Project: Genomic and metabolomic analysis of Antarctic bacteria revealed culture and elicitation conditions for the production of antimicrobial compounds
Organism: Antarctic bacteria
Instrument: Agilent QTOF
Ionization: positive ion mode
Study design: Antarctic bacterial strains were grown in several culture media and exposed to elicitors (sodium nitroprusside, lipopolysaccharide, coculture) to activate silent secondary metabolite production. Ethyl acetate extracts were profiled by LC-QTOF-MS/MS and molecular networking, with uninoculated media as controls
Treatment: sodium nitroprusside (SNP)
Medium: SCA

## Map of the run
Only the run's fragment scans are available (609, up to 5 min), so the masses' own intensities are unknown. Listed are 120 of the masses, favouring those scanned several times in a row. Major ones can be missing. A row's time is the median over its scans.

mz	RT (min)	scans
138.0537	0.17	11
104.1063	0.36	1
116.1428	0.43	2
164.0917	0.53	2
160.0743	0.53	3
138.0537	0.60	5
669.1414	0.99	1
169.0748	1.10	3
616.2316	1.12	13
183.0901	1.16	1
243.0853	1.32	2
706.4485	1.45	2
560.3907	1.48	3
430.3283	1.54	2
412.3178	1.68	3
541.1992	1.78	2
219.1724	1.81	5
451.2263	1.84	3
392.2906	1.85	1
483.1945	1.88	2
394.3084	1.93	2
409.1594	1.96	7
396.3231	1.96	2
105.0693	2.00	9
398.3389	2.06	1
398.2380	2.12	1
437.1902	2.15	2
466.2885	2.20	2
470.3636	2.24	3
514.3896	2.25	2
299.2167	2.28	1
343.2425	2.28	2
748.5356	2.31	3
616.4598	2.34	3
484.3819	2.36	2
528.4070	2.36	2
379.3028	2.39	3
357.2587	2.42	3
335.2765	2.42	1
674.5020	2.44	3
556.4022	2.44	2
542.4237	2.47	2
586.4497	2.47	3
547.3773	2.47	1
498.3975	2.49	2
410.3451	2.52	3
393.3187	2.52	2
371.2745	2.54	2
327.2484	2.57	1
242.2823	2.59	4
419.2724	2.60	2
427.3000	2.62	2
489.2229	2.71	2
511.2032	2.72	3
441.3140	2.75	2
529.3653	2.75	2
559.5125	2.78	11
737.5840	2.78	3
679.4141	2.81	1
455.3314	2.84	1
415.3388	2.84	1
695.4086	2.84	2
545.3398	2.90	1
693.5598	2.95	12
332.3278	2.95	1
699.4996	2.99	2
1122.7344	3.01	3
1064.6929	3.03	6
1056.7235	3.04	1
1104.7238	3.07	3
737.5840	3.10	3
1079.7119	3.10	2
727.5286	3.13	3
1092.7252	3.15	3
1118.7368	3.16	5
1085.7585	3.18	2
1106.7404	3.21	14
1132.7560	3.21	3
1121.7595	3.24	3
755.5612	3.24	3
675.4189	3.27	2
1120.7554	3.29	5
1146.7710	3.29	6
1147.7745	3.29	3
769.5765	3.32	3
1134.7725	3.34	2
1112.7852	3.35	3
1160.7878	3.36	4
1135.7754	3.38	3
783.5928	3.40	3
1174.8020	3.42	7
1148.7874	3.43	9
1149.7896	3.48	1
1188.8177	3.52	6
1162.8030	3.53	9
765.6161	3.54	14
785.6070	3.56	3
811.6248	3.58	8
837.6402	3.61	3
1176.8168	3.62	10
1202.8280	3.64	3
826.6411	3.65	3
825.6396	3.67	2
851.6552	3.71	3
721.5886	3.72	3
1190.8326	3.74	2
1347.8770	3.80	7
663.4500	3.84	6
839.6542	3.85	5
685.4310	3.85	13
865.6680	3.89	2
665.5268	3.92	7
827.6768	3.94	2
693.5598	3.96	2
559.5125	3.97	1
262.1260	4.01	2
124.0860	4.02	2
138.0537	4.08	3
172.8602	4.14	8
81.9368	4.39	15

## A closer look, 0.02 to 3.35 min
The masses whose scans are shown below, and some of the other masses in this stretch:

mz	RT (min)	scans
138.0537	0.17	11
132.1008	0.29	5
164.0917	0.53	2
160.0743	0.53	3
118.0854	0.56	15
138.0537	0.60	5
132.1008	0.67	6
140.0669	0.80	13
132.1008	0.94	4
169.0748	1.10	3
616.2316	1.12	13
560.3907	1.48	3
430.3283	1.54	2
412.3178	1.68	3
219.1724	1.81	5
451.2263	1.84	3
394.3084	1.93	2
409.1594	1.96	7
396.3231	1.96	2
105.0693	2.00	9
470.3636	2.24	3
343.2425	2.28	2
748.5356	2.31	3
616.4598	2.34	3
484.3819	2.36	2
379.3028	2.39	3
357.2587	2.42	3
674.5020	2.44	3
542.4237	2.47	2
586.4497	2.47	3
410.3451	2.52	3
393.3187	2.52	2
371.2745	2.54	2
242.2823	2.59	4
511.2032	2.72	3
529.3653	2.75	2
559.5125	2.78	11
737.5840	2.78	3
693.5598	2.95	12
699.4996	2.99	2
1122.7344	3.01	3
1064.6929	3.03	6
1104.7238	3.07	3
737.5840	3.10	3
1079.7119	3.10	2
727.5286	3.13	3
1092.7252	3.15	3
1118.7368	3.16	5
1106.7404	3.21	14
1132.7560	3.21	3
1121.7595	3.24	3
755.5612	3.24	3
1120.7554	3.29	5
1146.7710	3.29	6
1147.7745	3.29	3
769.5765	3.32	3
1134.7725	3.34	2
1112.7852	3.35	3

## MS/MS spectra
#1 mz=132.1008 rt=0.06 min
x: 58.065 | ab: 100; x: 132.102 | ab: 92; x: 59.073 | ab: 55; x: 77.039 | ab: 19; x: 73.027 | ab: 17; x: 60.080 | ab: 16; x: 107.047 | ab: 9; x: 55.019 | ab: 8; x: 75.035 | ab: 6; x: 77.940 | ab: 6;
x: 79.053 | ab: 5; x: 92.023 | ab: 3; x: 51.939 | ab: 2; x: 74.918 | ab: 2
C6H14NO2+; most likely C6H13NO2 as [M+H]+. No structure assigned.
Candidates for C6H13NO2 [M+H]+, with the chance of each: Beta-alanine betaine, C[N+](C)(C)CCC(=O)[O-] 0.55; other 0.45
Fragment ions: 58.065: C3H8N+ loss of C3H6O2; 60.080: C3H10N+ loss of C3H4O2; 73.027: C3H5O2+ loss of C3H9N; 79.053: C6H7+ loss of 2 H2O + NH3; 132.102: precursor

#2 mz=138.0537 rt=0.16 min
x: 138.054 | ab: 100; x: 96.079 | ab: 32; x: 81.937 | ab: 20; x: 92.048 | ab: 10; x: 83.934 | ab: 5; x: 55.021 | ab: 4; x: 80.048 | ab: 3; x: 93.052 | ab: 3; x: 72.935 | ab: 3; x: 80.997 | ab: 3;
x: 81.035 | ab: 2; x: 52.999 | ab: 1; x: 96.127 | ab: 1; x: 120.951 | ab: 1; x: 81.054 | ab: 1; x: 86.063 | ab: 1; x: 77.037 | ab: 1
The ion is C7H8NO2+. This scan alone may not settle the call.

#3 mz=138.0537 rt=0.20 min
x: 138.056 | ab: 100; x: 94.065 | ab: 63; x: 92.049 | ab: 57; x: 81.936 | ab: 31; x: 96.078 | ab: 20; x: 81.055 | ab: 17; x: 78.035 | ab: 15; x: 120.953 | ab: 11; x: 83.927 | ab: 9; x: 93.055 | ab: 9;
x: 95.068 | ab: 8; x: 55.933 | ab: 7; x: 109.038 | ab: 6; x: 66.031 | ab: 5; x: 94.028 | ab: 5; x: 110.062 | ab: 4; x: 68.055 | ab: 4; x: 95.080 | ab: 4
Mass differences fit CO2 to 94.065, CH2O2 to 92.049. Fragments with one fitting formula: 94.065 C6H8N+.

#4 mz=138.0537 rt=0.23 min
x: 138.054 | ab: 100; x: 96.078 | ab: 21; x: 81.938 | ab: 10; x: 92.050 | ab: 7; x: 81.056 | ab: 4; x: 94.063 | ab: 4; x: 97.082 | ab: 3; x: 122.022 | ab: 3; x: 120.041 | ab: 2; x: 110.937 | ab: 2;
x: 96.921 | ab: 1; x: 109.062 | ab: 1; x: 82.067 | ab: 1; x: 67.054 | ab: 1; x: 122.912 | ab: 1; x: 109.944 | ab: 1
The ion is C7H8NO2+. This scan alone may not settle the call.

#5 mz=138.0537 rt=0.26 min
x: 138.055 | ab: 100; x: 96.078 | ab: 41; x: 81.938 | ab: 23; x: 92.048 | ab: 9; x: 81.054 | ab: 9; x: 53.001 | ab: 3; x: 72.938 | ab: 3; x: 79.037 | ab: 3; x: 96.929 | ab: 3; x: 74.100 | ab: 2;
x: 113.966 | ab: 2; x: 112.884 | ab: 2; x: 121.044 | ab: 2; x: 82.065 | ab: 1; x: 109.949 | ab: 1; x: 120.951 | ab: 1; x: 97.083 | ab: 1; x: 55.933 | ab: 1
The ion is C7H8NO2+. This scan alone may not settle the call.

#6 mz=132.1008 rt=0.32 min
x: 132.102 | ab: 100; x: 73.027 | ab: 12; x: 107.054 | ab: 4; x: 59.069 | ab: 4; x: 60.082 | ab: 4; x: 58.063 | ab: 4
Likely Beta-alanine betaine, C[N+](C)(C)CCC(=O)[O-] or a close isomer (C6H13NO2, [M+H]+). This scan alone may not settle the call.
Fragment ions: 60.082: C3H10N+ protonated trimethylamine; 73.027: C3H5O2+ loss of C3H9N; 132.102: precursor

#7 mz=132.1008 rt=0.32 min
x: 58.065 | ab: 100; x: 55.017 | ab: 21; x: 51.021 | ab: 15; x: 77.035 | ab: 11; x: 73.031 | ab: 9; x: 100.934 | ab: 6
C6H14NO2+; most likely C6H13NO2 as [M+H]+. No structure assigned.
Candidates, with the chance of each: Alanine betaine, CC(C(=O)[O-])[N+](C)(C)C as [M+H]+ 0.28; (2-methoxy-2-oxoethyl)-trimethylazanium, COC(=O)C[N+](C)(C)C as [M]+ 0.07; Beta-alanine betaine, C[N+](C)(C)CCC(=O)[O-] as [M+H]+ 0.04; (3-hydroxy-2-oxopropyl)-trimethylazanium, C[N+](C)(C)CC(=O)CO as [M]+ 0.04; other 0.57
Fragment ions: 55.017: C3H3O+; 58.065: C3H8N+ loss of C3H6O2

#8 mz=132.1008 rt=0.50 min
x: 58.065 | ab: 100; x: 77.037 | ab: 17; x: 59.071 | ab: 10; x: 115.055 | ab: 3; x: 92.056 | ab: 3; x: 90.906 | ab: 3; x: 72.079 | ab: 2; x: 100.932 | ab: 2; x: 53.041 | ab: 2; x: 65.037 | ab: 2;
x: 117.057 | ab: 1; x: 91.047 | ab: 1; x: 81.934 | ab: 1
The ion is C6H14NO2+. This scan alone may not settle the call.
Candidates, with the chance of each: Alanine betaine, CC(C(=O)[O-])[N+](C)(C)C as [M+H]+ 0.26; (2-methoxy-2-oxoethyl)-trimethylazanium, COC(=O)C[N+](C)(C)C as [M]+ 0.05; Beta-alanine betaine, C[N+](C)(C)CCC(=O)[O-] as [M+H]+ 0.04; (3-hydroxy-2-oxopropyl)-trimethylazanium, C[N+](C)(C)CC(=O)CO as [M]+ 0.03; other 0.62
Fragment ions: 58.065: C3H8N+ loss of C3H6O2

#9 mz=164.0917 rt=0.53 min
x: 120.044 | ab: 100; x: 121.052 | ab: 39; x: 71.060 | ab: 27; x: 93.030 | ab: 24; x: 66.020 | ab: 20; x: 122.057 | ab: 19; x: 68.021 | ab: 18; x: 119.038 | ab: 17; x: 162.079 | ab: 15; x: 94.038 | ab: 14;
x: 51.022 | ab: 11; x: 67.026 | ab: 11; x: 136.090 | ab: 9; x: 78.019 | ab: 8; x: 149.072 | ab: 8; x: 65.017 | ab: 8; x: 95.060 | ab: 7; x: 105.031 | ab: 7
Likely 6-dimethylaminopurine, CN(C)c1ncnc2nc[nH]c12 (C7H9N5, [M+H]+). This scan alone may not settle the call.
Candidates for C7H9N5 [M+H]+, with the chance of each: 6-dimethylaminopurine, CN(C)c1ncnc2nc[nH]c12 0.88; other 0.12
Fragment ions: 51.022: C4H3+ loss of C3H7N5; 71.060: C3H7N2+ loss of C4H3N3; 95.060: C5H7N2+ loss of C2H3N3; 121.052: C5H5N4+ loss of C2H5N

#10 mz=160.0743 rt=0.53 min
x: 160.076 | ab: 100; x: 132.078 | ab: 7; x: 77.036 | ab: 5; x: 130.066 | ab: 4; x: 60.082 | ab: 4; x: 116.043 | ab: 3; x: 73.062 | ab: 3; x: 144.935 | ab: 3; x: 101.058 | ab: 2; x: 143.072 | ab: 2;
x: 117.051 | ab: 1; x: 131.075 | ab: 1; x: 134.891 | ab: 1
The ion is C10H10NO+. This scan alone may not settle the call.

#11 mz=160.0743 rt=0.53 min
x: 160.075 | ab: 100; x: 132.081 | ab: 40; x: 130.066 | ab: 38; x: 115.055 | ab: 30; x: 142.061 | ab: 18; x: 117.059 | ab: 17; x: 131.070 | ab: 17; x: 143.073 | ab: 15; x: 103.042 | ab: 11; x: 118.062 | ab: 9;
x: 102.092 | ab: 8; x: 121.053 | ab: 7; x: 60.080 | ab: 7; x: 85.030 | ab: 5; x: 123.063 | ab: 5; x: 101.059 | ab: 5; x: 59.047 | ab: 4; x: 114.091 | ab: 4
C10H10NO+; most likely C10H9NO as [M+H]+. No structure assigned. This scan alone may not settle the call.
Fragment ions: 115.055: C9H7+ loss of CH3NO; 130.066: C9H8N+ loss of CH2O; 132.081: C9H10N+ loss of CO; 160.075: precursor

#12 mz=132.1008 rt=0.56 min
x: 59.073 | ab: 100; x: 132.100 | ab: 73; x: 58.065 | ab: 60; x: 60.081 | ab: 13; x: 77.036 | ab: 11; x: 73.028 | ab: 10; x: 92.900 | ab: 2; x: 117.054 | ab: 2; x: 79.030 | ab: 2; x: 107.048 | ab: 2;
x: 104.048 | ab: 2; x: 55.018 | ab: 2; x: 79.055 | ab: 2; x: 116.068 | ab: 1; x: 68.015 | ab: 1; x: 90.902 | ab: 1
C6H14NO2+; most likely C6H13NO2 as [M+H]+. No structure assigned.
Candidates for C6H13NO2 [M+H]+, with the chance of each: Beta-alanine betaine, C[N+](C)(C)CCC(=O)[O-] 0.55; other 0.45
Fragment ions: 58.065: C3H8N+ loss of C3H6O2; 60.081: C3H10N+ loss of C3H4O2; 73.028: C3H5O2+ loss of C3H9N; 132.100: precursor

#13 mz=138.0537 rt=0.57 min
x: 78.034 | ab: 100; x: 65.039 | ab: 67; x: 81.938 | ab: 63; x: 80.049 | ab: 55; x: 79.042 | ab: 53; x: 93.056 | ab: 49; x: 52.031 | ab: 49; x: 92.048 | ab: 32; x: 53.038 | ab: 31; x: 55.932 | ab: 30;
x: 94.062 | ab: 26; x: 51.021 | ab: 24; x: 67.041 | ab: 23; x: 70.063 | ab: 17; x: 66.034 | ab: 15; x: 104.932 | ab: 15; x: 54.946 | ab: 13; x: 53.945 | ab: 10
The ion is C7H8NO2+. Class: Pyridines and derivatives. This scan alone may not settle the call.
Fragment ions: 51.021: C4H3+ loss of C3H5NO2; 53.038: C4H5+ loss of C3H3NO2; 65.039: C5H5+ loss of C2H3NO2; 66.034: C4H4N+ loss of C3H4O2; 78.034: C5H4N+ loss of C2H4O2; 80.049: C5H6N+ loss of C2H2O2; 92.048: C6H6N+ loss of CH2O2

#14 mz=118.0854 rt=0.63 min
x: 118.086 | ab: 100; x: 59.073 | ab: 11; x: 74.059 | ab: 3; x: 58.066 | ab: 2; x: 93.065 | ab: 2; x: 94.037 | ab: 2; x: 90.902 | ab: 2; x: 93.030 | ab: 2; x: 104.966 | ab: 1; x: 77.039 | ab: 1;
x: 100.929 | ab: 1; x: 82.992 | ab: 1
Tentative composition C5H12NO2+.
Fragment ions: 58.066: C3H8N+ loss of C2H4O2; 74.059: C3H8NO+ loss of C2H4O; 118.086: precursor

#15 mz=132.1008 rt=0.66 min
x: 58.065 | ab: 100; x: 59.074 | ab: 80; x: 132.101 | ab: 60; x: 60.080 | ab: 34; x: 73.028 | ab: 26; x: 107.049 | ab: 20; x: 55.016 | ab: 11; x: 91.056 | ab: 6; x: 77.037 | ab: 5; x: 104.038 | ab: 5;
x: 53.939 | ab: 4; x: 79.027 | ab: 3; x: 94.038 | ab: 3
C6H14NO2+; most likely C6H13NO2 as [M+H]+. No structure assigned.
Candidates for C6H13NO2 [M+H]+, with the chance of each: Beta-alanine betaine, C[N+](C)(C)CCC(=O)[O-] 0.56; other 0.44
Fragment ions: 58.065: C3H8N+ loss of C3H6O2; 60.080: C3H10N+ loss of C3H4O2; 73.028: C3H5O2+ loss of C3H9N; 132.101: precursor

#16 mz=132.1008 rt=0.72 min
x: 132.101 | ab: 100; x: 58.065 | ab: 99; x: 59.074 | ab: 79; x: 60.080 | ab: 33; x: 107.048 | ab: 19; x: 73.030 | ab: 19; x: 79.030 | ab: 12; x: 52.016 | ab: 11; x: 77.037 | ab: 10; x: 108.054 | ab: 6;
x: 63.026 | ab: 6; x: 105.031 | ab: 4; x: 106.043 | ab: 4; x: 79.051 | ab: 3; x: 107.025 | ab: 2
C6H14NO2+; most likely C6H13NO2 as [M+H]+. No structure assigned.
Candidates for C6H13NO2 [M+H]+, with the chance of each: Beta-alanine betaine, C[N+](C)(C)CCC(=O)[O-] 0.55; other 0.45
Fragment ions: 52.016: C3H2N+; 58.065: C3H8N+ loss of C3H6O2; 60.080: C3H10N+ loss of C3H4O2; 132.101: precursor

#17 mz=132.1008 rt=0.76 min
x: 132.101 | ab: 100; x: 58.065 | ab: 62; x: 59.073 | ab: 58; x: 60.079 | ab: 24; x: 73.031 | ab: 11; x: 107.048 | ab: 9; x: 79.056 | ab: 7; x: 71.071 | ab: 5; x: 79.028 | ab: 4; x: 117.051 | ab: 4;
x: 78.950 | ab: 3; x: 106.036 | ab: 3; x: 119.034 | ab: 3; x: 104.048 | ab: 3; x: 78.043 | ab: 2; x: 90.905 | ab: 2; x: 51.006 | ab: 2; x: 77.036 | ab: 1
The ion is C6H14NO2+. This scan alone may not settle the call.
Candidates, with the chance of each: (2-hydroxy-3-oxopropyl)-trimethylazanium, C[N+](C)(C)CC(O)C=O as [M]+ 0.16; Beta-alanine betaine, C[N+](C)(C)CCC(=O)[O-] as [M+H]+ 0.07; other 0.77
Fragment ions: 58.065: C3H8N+ loss of C3H6O2; 60.079: C3H10N+ loss of C3H4O2; 132.101: precursor

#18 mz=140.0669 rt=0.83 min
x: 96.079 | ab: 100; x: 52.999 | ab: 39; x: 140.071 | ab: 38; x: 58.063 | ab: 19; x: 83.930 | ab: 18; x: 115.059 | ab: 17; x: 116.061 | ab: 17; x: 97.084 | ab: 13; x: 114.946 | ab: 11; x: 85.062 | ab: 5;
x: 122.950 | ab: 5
Tentative composition C5H11NNaO2+. This scan alone may not settle the call.
Fragment ions: 52.999: CH2NaO+ loss of C4H9NO; 96.079: C4H11NNa+ loss of CO2

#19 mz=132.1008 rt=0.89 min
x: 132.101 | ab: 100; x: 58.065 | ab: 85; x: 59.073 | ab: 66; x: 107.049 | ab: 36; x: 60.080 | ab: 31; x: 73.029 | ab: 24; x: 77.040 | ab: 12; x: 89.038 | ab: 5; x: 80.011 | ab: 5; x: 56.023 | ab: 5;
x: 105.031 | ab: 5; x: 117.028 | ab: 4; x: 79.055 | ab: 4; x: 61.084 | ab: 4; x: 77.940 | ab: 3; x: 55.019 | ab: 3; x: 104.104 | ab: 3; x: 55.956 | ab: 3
C6H14NO2+; most likely C6H13NO2 as [M+H]+. No structure assigned.
Candidates for C6H13NO2 [M+H]+, with the chance of each: Beta-alanine betaine, C[N+](C)(C)CCC(=O)[O-] 0.55; other 0.45
Fragment ions: 58.065: C3H8N+ loss of C3H6O2; 60.080: C3H10N+ loss of C3H4O2; 73.029: C3H5O2+ loss of C3H9N; 79.055: C6H7+ loss of 2 H2O + NH3; 132.101: precursor

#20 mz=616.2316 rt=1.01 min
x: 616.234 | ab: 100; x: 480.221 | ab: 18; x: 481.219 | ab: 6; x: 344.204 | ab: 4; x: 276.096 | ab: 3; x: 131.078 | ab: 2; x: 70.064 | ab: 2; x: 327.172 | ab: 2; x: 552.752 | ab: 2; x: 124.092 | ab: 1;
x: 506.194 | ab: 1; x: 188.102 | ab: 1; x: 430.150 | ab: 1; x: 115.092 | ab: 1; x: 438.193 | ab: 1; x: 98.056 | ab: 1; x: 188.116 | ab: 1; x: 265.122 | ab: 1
C27H34N7O10+; most likely C27H33N7O10 as [M+H]+. No structure assigned.

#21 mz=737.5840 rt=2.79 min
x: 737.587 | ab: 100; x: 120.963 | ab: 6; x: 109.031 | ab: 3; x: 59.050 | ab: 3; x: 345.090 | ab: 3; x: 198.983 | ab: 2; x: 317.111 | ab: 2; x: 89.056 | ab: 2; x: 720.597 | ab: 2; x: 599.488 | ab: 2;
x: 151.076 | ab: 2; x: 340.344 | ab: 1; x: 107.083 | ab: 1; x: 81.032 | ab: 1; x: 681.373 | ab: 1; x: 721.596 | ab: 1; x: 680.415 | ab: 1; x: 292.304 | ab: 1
Fragments with one fitting formula: 59.050 C3H7O+.

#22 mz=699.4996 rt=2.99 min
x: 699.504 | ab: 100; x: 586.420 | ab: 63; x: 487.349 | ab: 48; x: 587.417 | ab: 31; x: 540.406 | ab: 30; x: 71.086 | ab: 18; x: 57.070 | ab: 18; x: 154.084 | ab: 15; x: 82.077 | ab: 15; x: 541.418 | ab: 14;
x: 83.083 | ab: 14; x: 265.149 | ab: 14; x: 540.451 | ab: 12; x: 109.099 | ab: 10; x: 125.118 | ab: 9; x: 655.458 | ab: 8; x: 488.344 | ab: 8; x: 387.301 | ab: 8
Fragments with one fitting formula: 71.086 C5H11+, 57.070 C4H9+.

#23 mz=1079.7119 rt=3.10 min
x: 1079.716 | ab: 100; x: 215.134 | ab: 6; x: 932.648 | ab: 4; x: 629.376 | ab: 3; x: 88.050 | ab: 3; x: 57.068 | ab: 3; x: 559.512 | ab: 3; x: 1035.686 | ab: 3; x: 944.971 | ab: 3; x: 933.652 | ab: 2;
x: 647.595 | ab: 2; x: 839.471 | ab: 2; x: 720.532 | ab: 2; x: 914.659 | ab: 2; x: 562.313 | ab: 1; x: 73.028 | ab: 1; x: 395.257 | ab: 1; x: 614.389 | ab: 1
Mass differences fit C6H10O4 to 933.652. Fragments with one fitting formula: 73.028 C3H5O2+, 57.068 C4H9+.

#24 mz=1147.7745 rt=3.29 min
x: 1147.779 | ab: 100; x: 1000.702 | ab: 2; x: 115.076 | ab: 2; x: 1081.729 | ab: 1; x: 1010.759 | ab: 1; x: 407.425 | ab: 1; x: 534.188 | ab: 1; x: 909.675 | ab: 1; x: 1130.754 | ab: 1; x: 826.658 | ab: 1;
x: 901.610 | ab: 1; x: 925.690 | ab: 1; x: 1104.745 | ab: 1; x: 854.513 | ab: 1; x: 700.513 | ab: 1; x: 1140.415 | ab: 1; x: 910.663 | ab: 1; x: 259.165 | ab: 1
Mass differences fit NH3 to 1130.754. Fragments with one fitting formula: 115.076 C6H11O2+.

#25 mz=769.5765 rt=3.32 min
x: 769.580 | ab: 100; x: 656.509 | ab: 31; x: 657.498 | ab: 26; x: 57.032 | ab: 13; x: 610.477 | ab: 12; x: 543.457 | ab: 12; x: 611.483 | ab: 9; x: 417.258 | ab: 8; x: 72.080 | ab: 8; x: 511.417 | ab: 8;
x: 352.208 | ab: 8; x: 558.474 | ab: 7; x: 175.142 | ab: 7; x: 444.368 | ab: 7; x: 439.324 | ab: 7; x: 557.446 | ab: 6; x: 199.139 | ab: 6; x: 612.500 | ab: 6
Fragments with one fitting formula: 72.080 C4H10N+.

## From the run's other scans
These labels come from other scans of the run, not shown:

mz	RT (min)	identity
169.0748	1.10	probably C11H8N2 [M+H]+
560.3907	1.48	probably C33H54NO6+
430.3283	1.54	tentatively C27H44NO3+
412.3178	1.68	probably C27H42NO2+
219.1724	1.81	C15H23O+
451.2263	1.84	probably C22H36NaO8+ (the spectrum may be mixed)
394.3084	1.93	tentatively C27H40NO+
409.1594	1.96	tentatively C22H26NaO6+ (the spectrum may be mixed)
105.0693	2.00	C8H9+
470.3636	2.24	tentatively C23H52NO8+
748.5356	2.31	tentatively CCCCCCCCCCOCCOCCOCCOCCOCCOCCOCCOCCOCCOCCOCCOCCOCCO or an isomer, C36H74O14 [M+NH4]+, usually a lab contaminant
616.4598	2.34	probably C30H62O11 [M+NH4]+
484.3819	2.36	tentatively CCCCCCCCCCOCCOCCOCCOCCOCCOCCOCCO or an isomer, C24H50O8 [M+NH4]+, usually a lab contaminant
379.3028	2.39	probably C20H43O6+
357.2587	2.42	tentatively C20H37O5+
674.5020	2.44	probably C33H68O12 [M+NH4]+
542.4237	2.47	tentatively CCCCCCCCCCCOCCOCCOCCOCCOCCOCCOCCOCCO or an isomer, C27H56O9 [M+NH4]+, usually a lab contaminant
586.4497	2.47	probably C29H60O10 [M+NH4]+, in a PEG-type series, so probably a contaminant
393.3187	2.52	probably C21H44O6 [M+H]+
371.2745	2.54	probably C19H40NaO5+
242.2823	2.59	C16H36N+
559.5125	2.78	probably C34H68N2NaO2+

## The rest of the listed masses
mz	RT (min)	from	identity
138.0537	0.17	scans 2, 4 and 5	probably C7H8NO2+
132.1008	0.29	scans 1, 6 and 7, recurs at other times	likely Beta-alanine betaine or an isomer, C6H13NO2 [M+H]+ (perhaps background, or a peak's tail)
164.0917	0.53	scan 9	likely 6-dimethylaminopurine, C7H9N5 [M+H]+
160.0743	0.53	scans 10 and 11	probably C10H9NO [M+H]+
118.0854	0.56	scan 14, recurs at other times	tentatively C5H12NO2+ (perhaps background, or a peak's tail)
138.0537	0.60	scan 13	probably C7H8NO2+
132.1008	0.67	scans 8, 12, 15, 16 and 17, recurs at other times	probably C6H13NO2 [M+H]+ (perhaps background, or a peak's tail)
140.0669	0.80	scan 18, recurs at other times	tentatively C5H11NNaO2+ (perhaps background, or a peak's tail)
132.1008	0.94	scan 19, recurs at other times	probably C6H13NO2 [M+H]+ (perhaps background, or a peak's tail)
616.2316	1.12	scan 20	probably C27H33N7O10 [M+H]+
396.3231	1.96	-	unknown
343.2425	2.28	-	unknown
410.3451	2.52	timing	probably [M+NH4]+ of the molecule that gives 393.3187 (C21H44O6)
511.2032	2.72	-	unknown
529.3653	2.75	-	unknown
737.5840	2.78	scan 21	unknown
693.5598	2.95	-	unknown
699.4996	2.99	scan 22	unknown
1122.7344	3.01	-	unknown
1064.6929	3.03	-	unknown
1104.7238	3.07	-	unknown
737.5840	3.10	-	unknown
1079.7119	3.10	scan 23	unknown
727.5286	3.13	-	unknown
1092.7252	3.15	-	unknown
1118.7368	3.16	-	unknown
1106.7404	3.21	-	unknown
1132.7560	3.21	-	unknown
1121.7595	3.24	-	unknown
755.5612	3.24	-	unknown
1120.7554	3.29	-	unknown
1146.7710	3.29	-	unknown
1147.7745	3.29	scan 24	unknown
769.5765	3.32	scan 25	unknown
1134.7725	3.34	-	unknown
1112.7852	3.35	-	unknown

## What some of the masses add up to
- At 2.52 min, 2 masses probably come from one molecule, C21H44O6: 393.3187 [M+H]+ and 410.3451 [M+NH4]+.